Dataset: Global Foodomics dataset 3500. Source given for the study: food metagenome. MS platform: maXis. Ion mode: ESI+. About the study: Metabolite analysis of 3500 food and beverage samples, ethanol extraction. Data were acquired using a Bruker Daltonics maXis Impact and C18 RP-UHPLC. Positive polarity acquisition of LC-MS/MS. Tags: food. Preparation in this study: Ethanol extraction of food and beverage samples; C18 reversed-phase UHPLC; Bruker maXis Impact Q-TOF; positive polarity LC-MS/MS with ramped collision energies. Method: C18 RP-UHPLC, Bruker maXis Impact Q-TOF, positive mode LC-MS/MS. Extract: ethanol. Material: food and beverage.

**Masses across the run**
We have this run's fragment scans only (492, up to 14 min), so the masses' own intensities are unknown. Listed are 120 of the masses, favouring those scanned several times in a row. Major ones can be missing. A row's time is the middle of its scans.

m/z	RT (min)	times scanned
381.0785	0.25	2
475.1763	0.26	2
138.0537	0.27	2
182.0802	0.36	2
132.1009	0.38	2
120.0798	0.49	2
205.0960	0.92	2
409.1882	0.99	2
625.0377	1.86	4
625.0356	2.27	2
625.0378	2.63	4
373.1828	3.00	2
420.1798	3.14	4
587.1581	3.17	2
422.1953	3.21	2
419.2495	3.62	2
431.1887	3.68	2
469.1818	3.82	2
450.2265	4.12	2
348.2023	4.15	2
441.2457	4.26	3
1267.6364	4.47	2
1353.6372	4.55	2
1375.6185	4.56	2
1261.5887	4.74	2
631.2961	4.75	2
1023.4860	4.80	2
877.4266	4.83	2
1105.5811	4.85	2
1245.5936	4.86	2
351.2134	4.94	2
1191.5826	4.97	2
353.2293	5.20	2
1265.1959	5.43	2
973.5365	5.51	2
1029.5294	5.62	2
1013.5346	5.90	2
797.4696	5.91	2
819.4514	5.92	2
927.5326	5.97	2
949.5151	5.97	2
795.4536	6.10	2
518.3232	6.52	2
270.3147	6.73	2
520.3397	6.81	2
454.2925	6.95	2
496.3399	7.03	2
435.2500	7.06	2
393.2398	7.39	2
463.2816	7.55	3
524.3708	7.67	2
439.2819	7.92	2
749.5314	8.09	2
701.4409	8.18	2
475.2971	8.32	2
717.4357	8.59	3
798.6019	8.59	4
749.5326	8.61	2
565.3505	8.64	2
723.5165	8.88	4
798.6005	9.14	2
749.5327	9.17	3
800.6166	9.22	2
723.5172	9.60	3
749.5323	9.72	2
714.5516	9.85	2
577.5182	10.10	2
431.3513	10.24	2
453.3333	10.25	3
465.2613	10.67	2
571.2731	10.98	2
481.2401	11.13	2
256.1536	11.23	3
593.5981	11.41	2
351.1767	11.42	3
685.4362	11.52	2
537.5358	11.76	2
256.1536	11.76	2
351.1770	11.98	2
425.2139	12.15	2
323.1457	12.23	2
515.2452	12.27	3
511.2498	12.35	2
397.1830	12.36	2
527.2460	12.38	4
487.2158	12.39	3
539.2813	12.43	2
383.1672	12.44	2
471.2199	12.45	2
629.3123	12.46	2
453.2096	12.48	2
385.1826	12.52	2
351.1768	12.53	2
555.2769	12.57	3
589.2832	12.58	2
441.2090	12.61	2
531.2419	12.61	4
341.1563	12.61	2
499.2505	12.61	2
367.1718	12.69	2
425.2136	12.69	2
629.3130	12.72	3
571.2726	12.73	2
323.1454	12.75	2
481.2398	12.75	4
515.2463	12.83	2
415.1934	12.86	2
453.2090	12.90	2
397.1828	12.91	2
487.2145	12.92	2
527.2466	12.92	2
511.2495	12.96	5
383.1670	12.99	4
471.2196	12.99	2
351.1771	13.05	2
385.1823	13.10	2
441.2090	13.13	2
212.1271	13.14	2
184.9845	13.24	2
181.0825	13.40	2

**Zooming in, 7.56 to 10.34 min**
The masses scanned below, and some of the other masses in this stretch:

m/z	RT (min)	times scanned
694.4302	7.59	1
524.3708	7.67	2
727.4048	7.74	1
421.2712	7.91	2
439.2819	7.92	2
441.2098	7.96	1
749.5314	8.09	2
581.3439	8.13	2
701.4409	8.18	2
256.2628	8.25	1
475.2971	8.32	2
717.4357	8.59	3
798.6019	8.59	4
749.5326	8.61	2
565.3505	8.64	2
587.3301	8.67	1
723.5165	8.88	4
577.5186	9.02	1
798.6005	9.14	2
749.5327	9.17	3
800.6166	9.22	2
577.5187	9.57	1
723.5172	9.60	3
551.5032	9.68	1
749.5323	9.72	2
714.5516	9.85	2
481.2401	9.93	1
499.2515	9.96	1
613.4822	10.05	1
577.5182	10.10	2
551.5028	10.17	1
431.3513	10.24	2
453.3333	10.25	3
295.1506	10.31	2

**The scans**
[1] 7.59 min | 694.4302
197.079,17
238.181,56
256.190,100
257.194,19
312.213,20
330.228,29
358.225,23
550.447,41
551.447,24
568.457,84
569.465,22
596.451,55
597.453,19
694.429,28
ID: Precursor loses H3PO4 to 596.451. Tentative formulas, best first: C34H65NO11P+ 0.17.

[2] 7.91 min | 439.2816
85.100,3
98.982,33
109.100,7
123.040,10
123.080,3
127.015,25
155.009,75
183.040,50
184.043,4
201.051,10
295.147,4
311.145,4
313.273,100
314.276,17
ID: Tentatively CCCCCCCCCCCCCCCC(=O)OCC(O)COP(=O)(O)OCC or a related isomer (C21H43O7P, [M+H]+). Class: Glycerophospholipids.
Peak formulas, by exact mass: 98.982 = H4O4P+; 109.100 = C8H13+; 127.015 = C2H8O4P+; 155.009 = C3H8O5P+; 183.040 = C5H12O5P+; 313.273 = C19H37O3+

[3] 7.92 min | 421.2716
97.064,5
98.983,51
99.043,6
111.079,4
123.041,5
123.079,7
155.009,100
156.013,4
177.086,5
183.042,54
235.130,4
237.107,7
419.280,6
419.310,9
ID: Appears at about the same time as scan 2, and together they fit one molecule, C21H43O7P, as [M+H]+ there and [M+H-H2O]+ here. So this ion is probably C21H42O6P+.
Peak formulas, by exact mass: 97.064 = C6H9O+; 98.983 = H4O4P+; 99.043 = C5H7O2+; 111.079 = C7H11O+; 123.079 = C8H11O+; 155.009 = C3H8O5P+

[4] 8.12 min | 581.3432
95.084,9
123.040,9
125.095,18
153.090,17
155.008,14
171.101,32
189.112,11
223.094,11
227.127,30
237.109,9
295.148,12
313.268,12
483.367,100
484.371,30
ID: A weak lead: PA 25:1;O2, C28H53O10P, [M+H]+.
Peak formulas, by exact mass: 95.084 = C7H11+; 125.095 = C8H13O+; 153.090 = C9H13O2+; 155.008 = C3H8O5P+; 171.101 = C9H15O3+; 189.112 = C9H17O4+; 223.094 = C12H15O4+; 227.127 = C12H19O4+; 237.109 = C13H17O4+; 313.268 = C19H37O3+; 483.367 = C28H51O6+ loss of H3PO4

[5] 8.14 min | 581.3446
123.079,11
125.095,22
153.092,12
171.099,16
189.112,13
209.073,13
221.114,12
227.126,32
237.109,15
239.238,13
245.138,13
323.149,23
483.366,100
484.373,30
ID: Likely the lipid PA 25:1;O2 (C28H53O10P, [M+H]+).
Peak formulas, by exact mass: 123.079 = C8H11O+; 125.095 = C8H13O+; 153.092 = C9H13O2+; 171.099 = C9H15O3+; 189.112 = C9H17O4+; 221.114 = C13H17O3+; 227.126 = C12H19O4+; 237.109 = C13H17O4+; 245.138 = C12H21O5+; 483.366 = C28H51O6+ loss of H3PO4

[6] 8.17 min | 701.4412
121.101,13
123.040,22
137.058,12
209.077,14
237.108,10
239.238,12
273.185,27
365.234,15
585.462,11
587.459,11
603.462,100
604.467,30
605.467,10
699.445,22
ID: Precursor loses H3PO4 to 603.462. Small ions: 121.101 C9H13+.

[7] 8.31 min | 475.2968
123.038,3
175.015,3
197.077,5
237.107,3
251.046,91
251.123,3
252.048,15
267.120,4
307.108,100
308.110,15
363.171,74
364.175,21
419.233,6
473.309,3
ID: Ion C28H44O4P+, likely [M+H]+ of C28H43O4P; structure open. Class: Organic phosphoric acids and derivatives.
Peak formulas, by exact mass: 307.108 = C16H20O4P+; 363.171 = C20H28O4P+; 419.233 = C24H36O4P+ loss of C4H8

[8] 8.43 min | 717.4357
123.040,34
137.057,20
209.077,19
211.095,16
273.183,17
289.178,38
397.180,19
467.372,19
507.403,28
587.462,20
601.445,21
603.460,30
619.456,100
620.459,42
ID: Precursor loses H3PO4 to 619.456.

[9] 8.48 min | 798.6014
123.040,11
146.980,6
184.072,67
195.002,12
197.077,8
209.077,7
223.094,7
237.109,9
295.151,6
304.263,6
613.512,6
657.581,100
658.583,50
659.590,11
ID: Ion formula probably C45H85NO8P+. Class: Glycerophospholipids.
Peak formulas, by exact mass: 184.072 = C5H15NO4P+; 195.002 = C5H8O6P+; 209.077 = C11H13O4+; 223.094 = C12H15O4+; 237.109 = C13H17O4+; 295.151 = C16H23O5+; 304.263 = C20H34NO+; 613.512 = C40H69O4+; 657.581 = C43H77O4+; 658.583 = C39H81NO4P+

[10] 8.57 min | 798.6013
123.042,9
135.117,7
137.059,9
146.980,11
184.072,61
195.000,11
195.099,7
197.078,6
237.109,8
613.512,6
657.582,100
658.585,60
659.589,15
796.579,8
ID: The ion is C45H85NO8P+. Class: Glycerophospholipids. This scan alone may not settle the call.
Peak formulas, by exact mass: 135.117 = C10H15+; 137.059 = C8H9O2+; 195.099 = C11H15O3+; 197.078 = C10H13O4+; 237.109 = C13H17O4+; 613.512 = C40H69O4+; 657.582 = C43H77O4+; 658.585 = C39H81NO4P+

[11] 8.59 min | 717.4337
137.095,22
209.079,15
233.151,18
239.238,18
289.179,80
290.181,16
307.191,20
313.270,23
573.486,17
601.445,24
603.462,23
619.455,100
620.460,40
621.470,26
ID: Precursor loses H3PO4 to 619.455.

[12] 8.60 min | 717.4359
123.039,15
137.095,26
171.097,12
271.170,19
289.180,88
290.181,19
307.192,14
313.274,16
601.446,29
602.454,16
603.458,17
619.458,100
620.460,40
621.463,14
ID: Precursor loses H3PO4 to 619.458.

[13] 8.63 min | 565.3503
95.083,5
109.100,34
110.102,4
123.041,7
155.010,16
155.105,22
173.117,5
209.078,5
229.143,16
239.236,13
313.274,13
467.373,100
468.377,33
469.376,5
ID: Likely the lipid PA 25:1;O (C28H53O9P, [M+H]+).
Peak formulas, by exact mass: 95.083 = C7H11+; 109.100 = C8H13+; 155.105 = C9H15O2+; 173.117 = C9H17O3+; 209.078 = C11H13O4+; 229.143 = C12H21O4+; 239.236 = C16H31O+; 313.274 = C19H37O3+; 467.373 = C28H51O5+ loss of H3PO4

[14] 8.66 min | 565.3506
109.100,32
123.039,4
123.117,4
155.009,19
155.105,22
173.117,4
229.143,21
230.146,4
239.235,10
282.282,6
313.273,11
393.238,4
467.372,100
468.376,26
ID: Likely the lipid PA 25:1;O (C28H53O9P, [M+H]+).
Peak formulas, by exact mass: 109.100 = C8H13+; 155.009 = C3H8O5P+; 155.105 = C9H15O2+; 173.117 = C9H17O3+; 229.143 = C12H21O4+; 239.235 = C16H31O+; 313.273 = C19H37O3+; 467.372 = C28H51O5+ loss of H3PO4

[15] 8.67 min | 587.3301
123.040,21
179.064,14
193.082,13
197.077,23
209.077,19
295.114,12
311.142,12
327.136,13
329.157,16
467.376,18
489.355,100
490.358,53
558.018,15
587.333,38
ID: Comes out with scan 13, and the two masses fit one molecule, C28H53O9P, as [M+H]+ there and [M+Na]+ here. Likely the lipid PA 25:1;O (C28H53O9P, [M+Na]+). Another ion of the same compound would help confirm this.
Peak formulas, by exact mass: 489.355 = C28H50NaO5+ loss of H3PO4; 587.333 = precursor

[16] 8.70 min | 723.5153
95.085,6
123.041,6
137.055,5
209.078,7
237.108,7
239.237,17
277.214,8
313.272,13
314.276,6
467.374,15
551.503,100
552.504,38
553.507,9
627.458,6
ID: Ion C38H76O10P+, likely [M+H]+ of C38H75O10P; structure open. Class: Glycerophospholipids.
Peak formulas, by exact mass: 95.085 = C7H11+; 209.078 = C11H13O4+; 237.108 = C13H17O4+; 239.237 = C16H31O+; 277.214 = C18H29O2+; 313.272 = C19H37O3+; 467.374 = C28H51O5+; 551.503 = C35H67O4+; 627.458 = C32H68O9P+ loss of C6H8O

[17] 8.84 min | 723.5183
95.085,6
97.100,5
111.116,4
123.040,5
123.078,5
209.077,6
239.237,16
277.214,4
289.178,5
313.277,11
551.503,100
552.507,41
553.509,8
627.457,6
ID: Ion formula probably C38H76O10P+.
Peak formulas, by exact mass: 95.085 = C7H11+; 97.100 = C7H13+; 111.116 = C8H15+; 123.078 = C8H11O+; 209.077 = C11H13O4+; 239.237 = C16H31O+; 277.214 = C18H29O2+; 289.178 = C18H25O3+; 551.503 = C35H67O4+; 627.457 = C32H68O9P+ loss of C6H8O

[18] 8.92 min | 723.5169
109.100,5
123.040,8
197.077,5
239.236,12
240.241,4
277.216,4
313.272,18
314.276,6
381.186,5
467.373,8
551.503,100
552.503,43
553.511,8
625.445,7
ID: Ion formula probably C38H76O10P+.
Peak formulas, by exact mass: 109.100 = C8H13+; 239.236 = C16H31O+; 277.216 = C18H29O2+; 313.272 = C19H37O3+; 467.373 = C28H51O5+; 551.503 = C35H67O4+; 625.445 = C32H66O9P+ loss of C6H10O

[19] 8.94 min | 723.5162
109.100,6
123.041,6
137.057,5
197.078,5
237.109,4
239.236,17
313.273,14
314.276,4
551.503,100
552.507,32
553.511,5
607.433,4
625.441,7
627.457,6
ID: Ion formula probably C38H76O10P+.
Peak formulas, by exact mass: 109.100 = C8H13+; 137.057 = C8H9O2+; 197.078 = C10H13O4+; 237.109 = C13H17O4+; 239.236 = C16H31O+; 313.273 = C19H37O3+; 551.503 = C35H67O4+; 625.441 = C32H66O9P+ loss of C6H10O; 627.457 = C32H68O9P+ loss of C6H8O

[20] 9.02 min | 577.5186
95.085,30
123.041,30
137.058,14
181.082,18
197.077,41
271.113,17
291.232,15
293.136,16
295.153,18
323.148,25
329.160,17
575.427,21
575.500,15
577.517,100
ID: Small ions: 95.085 C7H11+.

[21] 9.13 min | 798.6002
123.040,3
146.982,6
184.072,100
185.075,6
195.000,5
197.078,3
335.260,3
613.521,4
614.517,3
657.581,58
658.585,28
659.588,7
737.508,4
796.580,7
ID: The ion is C45H85NO8P+. Class: Glycerophospholipids.
Peak formulas, by exact mass: 146.982 = C4H4O4P+; 657.581 = C43H77O4+

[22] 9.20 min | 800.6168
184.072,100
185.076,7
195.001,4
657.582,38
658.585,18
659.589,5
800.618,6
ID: The ion is C45H87NO8P+. This scan alone may not settle the call.

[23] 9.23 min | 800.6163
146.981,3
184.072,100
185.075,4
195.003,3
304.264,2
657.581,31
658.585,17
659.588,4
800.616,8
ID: The ion is C45H87NO8P+. Class: Glycerophospholipids. This scan alone may not settle the call.
Peak formulas, by exact mass: 657.581 = C43H77O4+; 800.616 = precursor

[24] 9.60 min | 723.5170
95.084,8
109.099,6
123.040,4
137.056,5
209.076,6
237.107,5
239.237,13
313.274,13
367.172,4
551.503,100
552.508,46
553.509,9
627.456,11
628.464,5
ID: Ion C38H76O10P+, likely [M+H]+ of C38H75O10P; structure open. Class: Glycerophospholipids.
Peak formulas, by exact mass: 95.084 = C7H11+; 109.099 = C8H13+; 239.237 = C16H31O+; 313.274 = C19H37O3+; 367.172 = C19H27O7+; 551.503 = C35H67O4+; 627.456 = C32H68O9P+ loss of C6H8O

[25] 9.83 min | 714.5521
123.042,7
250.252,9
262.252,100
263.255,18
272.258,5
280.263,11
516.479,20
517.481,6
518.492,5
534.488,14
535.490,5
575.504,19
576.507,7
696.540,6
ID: A weak lead: HexCer 34:2;O3, C40H75NO9, [M+H]+.
Peak formulas, by exact mass: 250.252 = C17H32N+; 262.252 = C18H32N+; 272.258 = C16H34NO2+; 280.263 = C18H34NO+; 516.479 = C34H62NO2+; 518.492 = C34H64NO2+; 534.488 = C34H64NO3+; 575.504 = C37H67O4+; 696.540 = C40H74NO8+ loss of H2O

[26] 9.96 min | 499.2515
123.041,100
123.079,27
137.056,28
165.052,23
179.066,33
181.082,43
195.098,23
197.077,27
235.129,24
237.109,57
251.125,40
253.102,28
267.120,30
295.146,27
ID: Tentative formulas, best first: C23H40NaO10+ 0.11.

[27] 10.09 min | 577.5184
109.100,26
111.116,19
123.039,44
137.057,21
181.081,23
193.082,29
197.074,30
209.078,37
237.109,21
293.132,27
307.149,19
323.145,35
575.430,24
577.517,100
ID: The ion is C37H69O4+. This scan alone may not settle the call.

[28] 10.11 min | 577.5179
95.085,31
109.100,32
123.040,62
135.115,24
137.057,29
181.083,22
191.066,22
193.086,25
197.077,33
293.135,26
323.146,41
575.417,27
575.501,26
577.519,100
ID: The ion is C37H69O4+. This scan alone may not settle the call.

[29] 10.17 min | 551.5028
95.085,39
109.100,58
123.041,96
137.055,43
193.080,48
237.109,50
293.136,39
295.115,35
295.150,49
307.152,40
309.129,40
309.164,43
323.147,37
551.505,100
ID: No confident match or formula.

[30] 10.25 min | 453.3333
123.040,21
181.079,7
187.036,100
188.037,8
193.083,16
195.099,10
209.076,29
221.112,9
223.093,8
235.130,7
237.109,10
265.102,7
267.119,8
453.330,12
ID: Ion formula probably C28H46NaO3+.
Ranked candidates for C28H46O3 [M+Na]+: 0.11 Cc1cc(O)c(C=O)c2c1OC(C)(CCCC(C)CCCC(C)CCCC(C)C)CC2; 0.06 CC(=CCC1=C(O)C(C)=C(C)C(=O)C1=O)CCCC(C)CCCC(C)CCCC(C)C; 0.05 Cc1c(O)cc2c(c1C)OC(C)(CCCC(C)CCCC(C)CCCC(C)C)CC2=O; 0.05 CC(=O)c1c(O)ccc2c1OC(C)(CCCC(C)CCCC(C)CCCC(C)C)CC2; 0.05 Cc1c(O)cc2c(c1C=O)OC(C)(CCCC(C)CCCC(C)CCCC(C)C)CC2; 0.68 none of these
Peak formulas, by exact mass: 221.112 = C11H18NaO3+; 453.330 = precursor

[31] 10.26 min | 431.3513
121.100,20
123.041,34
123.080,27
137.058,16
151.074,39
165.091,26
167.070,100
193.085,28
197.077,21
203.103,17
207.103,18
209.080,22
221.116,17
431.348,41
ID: Ion formula probably C28H47O3+.
Peak formulas, by exact mass: 121.100 = C9H13+; 123.080 = C8H11O+; 137.058 = C8H9O2+; 151.074 = C9H11O2+; 165.091 = C10H13O2+; 167.070 = C9H11O3+; 193.085 = C11H13O3+; 203.103 = C13H15O2+; 221.116 = C13H17O3+; 431.348 = precursor

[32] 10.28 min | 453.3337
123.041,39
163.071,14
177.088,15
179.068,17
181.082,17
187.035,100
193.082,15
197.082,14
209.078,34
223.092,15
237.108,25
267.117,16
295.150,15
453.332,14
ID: Ion formula probably C28H46NaO3+.
Ranked candidates for C28H46O3 [M+Na]+: 0.11 Cc1cc(O)c(C=O)c2c1OC(C)(CCCC(C)CCCC(C)CCCC(C)C)CC2; 0.06 CC(=CCC1=C(O)C(C)=C(C)C(=O)C1=O)CCCC(C)CCCC(C)CCCC(C)C; 0.05 Cc1c(O)cc2c(c1C)OC(C)(CCCC(C)CCCC(C)CCCC(C)C)CC2=O; 0.05 CC(=O)c1c(O)ccc2c1OC(C)(CCCC(C)CCCC(C)CCCC(C)C)CC2; 0.05 Cc1c(O)cc2c(c1C=O)OC(C)(CCCC(C)CCCC(C)CCCC(C)C)CC2; 0.68 none of these
Peak formulas, by exact mass: 163.071 = C8H12NaO2+; 187.035 = C9H8NaO3+; 193.082 = C9H14NaO3+; 453.332 = precursor

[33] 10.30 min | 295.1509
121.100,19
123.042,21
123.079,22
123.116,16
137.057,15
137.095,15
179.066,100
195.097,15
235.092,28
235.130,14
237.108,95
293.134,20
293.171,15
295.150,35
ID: Ion formula probably C16H23O5+. This spectrum alone may not be enough to confirm it.
Peak formulas, by exact mass: 121.100 = C9H13+; 123.079 = C8H11O+; 123.116 = C9H15+; 137.095 = C9H13O+; 235.092 = C13H15O4+ loss of C3H8O; 235.130 = C14H19O3+ loss of C2H4O2; 237.108 = C13H17O4+ loss of C3H6O; 295.150 = precursor

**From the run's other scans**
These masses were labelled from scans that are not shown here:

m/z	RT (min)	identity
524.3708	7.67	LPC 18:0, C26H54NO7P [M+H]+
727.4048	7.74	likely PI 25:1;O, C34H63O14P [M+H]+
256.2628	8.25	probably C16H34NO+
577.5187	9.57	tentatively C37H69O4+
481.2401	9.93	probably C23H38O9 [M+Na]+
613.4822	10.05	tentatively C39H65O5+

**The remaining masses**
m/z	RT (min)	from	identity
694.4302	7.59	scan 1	unlabelled
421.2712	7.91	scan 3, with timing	probably [M+H-H2O]+ of the molecule that gives 439.2819 (tentatively CCCCCCCCCCCCCCCC(=O)OCC(O)COP(=O)(O)OCC or an isomer)
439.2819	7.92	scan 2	tentatively CCCCCCCCCCCCCCCC(=O)OCC(O)COP(=O)(O)OCC or an isomer, C21H43O7P [M+H]+
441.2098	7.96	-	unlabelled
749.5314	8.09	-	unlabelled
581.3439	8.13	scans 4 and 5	likely PA 25:1;O2, C28H53O10P [M+H]+
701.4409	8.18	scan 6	unlabelled
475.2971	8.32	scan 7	probably C28H43O4P [M+H]+
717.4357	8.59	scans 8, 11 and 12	unlabelled
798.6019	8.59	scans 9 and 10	tentatively C45H85NO8P+
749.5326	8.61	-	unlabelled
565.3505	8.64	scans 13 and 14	likely PA 25:1;O, C28H53O9P [M+H]+
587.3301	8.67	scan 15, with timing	probably [M+Na]+ of the molecule that gives 565.3505 (likely PA 25:1;O)
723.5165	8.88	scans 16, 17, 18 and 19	probably C38H75O10P [M+H]+
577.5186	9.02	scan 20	unlabelled
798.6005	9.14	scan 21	C45H85NO8P+
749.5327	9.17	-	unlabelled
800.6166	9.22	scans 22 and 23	probably C45H87NO8P+
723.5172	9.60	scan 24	probably C38H75O10P [M+H]+
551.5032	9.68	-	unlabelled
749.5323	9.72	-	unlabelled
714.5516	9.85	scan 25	tentatively HexCer 34:2;O3, C40H75NO9 [M+H]+
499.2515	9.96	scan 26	unlabelled
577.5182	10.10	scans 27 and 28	probably C37H69O4+
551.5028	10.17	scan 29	unlabelled
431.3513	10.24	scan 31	tentatively C28H47O3+
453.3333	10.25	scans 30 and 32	tentatively C28H46NaO3+
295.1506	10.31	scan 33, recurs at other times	tentatively C16H23O5+ (perhaps background, or a peak's tail)

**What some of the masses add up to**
- At 7.92 min, 2 masses probably come from one molecule, tentatively CCCCCCCCCCCCCCCC(=O)OCC(O)COP(=O)(O)OCC or an isomer (C21H43O7P): 439.2819 [M+H]+ and 421.2712 [M+H-H2O]+.
- At 8.64 min, 2 masses probably come from one molecule, likely PA 25:1;O (C28H53O9P): 565.3505 [M+H]+ and 587.3301 [M+Na]+.